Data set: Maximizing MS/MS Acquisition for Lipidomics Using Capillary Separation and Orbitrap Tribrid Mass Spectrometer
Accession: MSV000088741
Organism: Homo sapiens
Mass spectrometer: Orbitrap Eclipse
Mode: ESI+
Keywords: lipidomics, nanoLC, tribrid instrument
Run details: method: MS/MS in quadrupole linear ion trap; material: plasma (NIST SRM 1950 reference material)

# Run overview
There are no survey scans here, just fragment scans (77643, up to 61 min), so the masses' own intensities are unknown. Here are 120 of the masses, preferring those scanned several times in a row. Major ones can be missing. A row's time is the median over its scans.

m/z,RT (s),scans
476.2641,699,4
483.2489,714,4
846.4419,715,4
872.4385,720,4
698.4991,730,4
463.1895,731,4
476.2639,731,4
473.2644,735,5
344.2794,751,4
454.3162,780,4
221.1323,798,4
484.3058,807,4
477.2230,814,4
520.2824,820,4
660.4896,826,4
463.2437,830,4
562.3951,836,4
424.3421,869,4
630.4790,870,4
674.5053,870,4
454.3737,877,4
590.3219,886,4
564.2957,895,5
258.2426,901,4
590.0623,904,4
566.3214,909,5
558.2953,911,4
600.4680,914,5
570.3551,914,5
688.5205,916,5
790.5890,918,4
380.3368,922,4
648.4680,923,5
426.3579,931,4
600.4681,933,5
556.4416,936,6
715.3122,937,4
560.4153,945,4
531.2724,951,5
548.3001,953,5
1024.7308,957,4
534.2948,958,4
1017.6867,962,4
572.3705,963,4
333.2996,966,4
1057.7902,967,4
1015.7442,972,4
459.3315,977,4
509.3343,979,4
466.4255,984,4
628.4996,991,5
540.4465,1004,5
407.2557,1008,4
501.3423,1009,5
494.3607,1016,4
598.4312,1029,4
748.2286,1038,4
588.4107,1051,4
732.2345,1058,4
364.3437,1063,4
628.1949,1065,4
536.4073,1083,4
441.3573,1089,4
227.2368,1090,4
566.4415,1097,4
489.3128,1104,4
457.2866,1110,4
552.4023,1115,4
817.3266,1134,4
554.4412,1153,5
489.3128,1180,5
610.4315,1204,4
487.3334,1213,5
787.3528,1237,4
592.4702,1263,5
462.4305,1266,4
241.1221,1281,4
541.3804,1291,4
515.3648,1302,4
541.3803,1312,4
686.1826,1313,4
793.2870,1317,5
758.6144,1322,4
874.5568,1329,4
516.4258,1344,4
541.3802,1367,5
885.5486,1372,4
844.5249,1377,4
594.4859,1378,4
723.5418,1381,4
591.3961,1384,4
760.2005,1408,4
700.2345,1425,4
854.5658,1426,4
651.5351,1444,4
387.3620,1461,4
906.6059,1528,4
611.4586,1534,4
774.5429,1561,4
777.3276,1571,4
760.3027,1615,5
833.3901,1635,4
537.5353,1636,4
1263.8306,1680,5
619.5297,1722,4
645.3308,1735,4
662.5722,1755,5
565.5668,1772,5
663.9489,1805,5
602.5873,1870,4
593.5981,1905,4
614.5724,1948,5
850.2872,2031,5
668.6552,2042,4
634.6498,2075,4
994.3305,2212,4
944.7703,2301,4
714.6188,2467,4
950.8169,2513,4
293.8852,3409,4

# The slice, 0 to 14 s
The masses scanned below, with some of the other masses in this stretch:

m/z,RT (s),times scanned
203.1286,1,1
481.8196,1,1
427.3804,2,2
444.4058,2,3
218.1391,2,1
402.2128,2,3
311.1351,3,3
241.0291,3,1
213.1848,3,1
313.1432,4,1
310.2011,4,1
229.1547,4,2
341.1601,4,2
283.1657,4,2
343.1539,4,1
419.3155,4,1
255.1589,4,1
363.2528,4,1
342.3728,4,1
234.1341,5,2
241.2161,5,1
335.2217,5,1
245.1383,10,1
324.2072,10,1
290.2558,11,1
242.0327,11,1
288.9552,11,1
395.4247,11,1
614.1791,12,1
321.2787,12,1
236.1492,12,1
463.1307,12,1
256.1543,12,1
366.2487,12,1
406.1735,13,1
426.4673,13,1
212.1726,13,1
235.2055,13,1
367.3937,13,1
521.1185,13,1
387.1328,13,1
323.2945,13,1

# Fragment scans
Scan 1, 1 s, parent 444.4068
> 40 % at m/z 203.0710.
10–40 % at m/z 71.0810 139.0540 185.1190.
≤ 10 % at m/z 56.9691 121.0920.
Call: Tentative composition C26H54NO4+. This scan alone may not settle the call.

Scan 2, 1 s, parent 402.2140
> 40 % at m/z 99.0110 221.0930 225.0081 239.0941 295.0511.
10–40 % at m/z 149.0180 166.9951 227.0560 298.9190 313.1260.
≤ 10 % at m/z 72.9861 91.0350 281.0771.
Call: Reads as siloxane background ion. This scan alone may not settle the call. Confidence 0.91.

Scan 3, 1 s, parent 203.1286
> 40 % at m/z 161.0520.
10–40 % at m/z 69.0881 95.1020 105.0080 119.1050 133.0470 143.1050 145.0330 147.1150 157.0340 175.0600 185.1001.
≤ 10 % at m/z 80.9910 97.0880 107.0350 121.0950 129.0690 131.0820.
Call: The ion is C10H19O4+. Possibly formed in the source. Some main peaks are unassigned, so the spectrum may be mixed.

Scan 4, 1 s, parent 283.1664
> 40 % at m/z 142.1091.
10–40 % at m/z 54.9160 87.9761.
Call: Tentative composition C14H23N2O4+. This scan alone may not settle the call. Confidence 0.66.
Chance of each structure for C7H11NO2 [2M+H]+:
  1-morpholin-4-ylprop-2-en-1-one, C=CC(=O)N1CCOCC1 (0.24)
  none of these (0.76)

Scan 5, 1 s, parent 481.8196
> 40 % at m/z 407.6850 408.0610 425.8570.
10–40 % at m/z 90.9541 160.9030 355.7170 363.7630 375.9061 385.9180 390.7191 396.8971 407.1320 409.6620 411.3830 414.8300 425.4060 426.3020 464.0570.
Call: Reads as inorganic or metal-containing ion. Confidence 0.65.

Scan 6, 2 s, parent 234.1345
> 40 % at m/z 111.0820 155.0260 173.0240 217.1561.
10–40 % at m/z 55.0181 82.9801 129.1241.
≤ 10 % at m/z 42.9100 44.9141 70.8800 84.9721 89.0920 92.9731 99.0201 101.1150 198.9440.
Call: Tentative composition C10H20NO5+. This scan alone may not settle the call. Some main peaks are unassigned, so the spectrum may be mixed.

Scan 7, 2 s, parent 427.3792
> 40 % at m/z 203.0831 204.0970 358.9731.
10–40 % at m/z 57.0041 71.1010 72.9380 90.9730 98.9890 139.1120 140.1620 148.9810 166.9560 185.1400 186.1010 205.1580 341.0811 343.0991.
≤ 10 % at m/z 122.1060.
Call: Tentative composition C26H51O4+. This scan alone may not settle the call. Some main peaks are unassigned, so the spectrum may be mixed.

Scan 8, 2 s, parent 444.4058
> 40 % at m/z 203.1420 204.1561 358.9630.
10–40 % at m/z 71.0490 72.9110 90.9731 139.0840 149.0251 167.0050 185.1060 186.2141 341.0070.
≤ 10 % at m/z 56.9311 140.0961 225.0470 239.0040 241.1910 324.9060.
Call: Tentative composition C26H54NO4+. This scan alone may not settle the call. Some main peaks are unassigned, so the spectrum may be mixed.

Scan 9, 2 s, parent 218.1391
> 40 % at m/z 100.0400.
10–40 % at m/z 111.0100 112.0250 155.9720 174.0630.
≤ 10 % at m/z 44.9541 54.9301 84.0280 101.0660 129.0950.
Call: Tentative composition C10H20NO4+. This scan alone may not settle the call.

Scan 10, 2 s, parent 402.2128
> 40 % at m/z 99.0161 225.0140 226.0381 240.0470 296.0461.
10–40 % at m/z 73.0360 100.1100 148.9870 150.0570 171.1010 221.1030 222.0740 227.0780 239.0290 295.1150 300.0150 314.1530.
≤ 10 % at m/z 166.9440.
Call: Reads as siloxane background ion. This scan alone may not settle the call. Confidence 0.93.

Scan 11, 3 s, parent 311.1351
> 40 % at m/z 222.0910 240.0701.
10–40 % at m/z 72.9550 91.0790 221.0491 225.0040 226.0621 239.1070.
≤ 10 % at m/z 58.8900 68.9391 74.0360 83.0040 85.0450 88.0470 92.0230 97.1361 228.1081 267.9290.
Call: Reads as siloxane background ion. This scan alone may not settle the call. Confidence 0.93.

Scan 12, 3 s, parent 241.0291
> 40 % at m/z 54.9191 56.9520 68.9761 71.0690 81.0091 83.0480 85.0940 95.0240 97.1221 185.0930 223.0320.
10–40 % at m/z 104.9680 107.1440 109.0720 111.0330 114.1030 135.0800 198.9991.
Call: No formula scored well. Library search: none.

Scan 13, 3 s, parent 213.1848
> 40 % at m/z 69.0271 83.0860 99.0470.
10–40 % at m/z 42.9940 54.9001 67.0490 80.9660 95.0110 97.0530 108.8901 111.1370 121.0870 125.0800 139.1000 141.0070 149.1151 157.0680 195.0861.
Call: Tentative composition C13H25O2+. Some main peaks are unassigned, so the spectrum may be mixed.

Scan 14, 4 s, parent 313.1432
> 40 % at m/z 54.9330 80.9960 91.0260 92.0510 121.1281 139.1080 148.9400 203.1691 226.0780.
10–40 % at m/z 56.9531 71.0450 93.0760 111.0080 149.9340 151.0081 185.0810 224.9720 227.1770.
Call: Tentative composition C19H21O4+. This scan alone may not settle the call. Some main peaks are unassigned, so the spectrum may be mixed.

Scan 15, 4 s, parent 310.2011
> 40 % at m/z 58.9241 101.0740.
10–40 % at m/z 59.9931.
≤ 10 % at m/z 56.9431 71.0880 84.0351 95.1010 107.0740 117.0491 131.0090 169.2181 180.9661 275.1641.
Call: Tentative composition C17H28NO4+. Some main peaks are unassigned, so the spectrum may be mixed.

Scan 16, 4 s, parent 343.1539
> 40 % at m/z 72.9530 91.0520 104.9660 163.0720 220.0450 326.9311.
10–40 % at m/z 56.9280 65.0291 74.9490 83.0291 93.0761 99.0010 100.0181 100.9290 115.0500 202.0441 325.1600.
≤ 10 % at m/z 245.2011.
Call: Tentative composition C20H23O5+. Some main peaks are unassigned, so the spectrum may be mixed.

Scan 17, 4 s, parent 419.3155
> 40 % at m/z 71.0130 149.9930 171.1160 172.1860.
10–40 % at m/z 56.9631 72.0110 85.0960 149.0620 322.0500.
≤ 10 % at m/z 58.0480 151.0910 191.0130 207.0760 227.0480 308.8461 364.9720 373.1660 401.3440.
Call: Tentative composition C26H43O4+. Some main peaks are unassigned, so the spectrum may be mixed.

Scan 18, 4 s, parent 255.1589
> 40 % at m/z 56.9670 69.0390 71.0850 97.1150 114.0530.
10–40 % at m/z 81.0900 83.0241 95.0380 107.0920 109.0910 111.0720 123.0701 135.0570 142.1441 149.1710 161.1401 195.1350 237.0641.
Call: No formula scored well. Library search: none.

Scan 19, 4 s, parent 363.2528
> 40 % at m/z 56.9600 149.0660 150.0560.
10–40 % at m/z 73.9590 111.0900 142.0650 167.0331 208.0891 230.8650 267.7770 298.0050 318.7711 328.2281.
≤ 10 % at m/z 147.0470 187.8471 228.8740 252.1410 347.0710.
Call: Tentative composition C22H35O4+. Some main peaks are unassigned, so the spectrum may be mixed.

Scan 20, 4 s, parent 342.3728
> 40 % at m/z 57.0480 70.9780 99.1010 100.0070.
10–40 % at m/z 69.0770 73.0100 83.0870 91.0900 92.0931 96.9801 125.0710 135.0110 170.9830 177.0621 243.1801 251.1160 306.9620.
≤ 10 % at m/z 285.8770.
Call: No formula scored well. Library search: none.

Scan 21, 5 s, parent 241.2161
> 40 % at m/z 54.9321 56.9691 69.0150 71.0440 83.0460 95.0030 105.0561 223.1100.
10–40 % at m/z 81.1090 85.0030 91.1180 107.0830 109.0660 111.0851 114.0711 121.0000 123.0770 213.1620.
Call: Tentative composition C15H29O2+. Some main peaks are unassigned, so the spectrum may be mixed.

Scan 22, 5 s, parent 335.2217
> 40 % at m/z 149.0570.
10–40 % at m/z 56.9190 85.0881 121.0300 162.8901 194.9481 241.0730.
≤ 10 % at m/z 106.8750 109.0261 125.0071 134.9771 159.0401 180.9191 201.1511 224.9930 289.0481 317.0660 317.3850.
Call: Tentative composition C20H31O4+.

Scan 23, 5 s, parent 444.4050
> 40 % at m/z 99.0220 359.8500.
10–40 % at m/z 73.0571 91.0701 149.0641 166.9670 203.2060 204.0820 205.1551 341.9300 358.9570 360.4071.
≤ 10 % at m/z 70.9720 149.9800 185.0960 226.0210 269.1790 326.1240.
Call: Tentative composition C26H54NO4+. Some main peaks are unassigned, so the spectrum may be mixed.

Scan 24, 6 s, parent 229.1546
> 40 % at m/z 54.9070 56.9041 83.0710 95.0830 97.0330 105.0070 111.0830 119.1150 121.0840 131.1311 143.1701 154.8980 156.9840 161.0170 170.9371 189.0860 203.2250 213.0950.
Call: Tentative composition C11H21N2O3+. This scan alone may not settle the call. Some main peaks are unassigned, so the spectrum may be mixed.

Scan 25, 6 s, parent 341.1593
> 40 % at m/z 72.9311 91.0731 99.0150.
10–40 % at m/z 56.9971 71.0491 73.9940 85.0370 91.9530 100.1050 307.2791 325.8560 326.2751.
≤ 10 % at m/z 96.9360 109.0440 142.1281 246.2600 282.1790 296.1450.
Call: No formula scored well. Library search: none.

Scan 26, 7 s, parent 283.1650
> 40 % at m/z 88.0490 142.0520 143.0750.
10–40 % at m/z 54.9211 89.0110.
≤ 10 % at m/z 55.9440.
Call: Tentative composition C14H23N2O4+. This scan alone may not settle the call. Some main peaks are unassigned, so the spectrum may be mixed.

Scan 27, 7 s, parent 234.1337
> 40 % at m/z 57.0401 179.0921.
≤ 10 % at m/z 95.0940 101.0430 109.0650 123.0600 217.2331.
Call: Tentative composition C10H20NO5+. This scan alone may not settle the call. Some main peaks are unassigned, so the spectrum may be mixed.

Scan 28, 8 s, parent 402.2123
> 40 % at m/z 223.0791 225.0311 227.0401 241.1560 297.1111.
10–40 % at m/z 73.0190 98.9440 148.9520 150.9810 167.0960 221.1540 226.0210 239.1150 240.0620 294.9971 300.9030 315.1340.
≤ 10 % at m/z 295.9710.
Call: Reads as siloxane background ion. This scan alone may not settle the call. Confidence 0.93.

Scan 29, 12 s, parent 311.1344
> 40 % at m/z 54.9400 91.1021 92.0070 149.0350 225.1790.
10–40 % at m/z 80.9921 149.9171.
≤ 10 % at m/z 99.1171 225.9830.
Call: Reads as siloxane background ion. This scan alone may not settle the call. Confidence 0.93.

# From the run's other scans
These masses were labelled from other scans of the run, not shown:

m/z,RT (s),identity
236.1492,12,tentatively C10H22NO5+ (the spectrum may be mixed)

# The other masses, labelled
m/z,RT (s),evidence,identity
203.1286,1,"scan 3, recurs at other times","probably C10H19O4+ (the spectrum may be mixed) (perhaps background, or a peak's tail)"
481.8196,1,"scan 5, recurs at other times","probably an inorganic or metal-containing ion (perhaps background, or a peak's tail)"
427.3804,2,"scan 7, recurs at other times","tentatively C26H51O4+ (the spectrum may be mixed) (perhaps background, or a peak's tail)"
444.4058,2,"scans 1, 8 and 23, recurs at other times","tentatively C26H54NO4+ (perhaps background, or a peak's tail)"
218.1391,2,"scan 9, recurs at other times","tentatively C10H20NO4+ (perhaps background, or a peak's tail)"
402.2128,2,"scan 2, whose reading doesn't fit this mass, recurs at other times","not assigned (perhaps background, or a peak's tail)"
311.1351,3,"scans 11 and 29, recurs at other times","probably a siloxane background ion (perhaps background, or a peak's tail)"
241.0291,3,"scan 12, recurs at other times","not assigned (perhaps background, or a peak's tail)"
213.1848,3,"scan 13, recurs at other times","tentatively C13H25O2+ (the spectrum may be mixed) (perhaps background, or a peak's tail)"
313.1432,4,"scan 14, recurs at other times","tentatively C19H21O4+ (the spectrum may be mixed) (perhaps background, or a peak's tail)"
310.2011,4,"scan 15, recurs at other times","tentatively C17H28NO4+ (the spectrum may be mixed) (perhaps background, or a peak's tail)"
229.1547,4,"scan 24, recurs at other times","tentatively C11H21N2O3+ (the spectrum may be mixed) (perhaps background, or a peak's tail)"
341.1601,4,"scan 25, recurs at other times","not assigned (perhaps background, or a peak's tail)"
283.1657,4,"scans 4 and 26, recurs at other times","tentatively C14H23N2O4+ (perhaps background, or a peak's tail)"
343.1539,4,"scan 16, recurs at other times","tentatively C20H23O5+ (the spectrum may be mixed) (perhaps background, or a peak's tail)"
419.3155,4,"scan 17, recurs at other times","tentatively C26H43O4+ (the spectrum may be mixed) (perhaps background, or a peak's tail)"
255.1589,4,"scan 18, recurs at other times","not assigned (perhaps background, or a peak's tail)"
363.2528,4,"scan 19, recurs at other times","tentatively C22H35O4+ (the spectrum may be mixed) (perhaps background, or a peak's tail)"
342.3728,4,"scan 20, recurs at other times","not assigned (perhaps background, or a peak's tail)"
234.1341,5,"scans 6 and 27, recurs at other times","tentatively C10H20NO5+ (the spectrum may be mixed) (perhaps background, or a peak's tail)"
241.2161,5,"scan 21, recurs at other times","tentatively C15H29O2+ (the spectrum may be mixed) (perhaps background, or a peak's tail)"
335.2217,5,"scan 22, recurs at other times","tentatively C20H31O4+ (perhaps background, or a peak's tail)"
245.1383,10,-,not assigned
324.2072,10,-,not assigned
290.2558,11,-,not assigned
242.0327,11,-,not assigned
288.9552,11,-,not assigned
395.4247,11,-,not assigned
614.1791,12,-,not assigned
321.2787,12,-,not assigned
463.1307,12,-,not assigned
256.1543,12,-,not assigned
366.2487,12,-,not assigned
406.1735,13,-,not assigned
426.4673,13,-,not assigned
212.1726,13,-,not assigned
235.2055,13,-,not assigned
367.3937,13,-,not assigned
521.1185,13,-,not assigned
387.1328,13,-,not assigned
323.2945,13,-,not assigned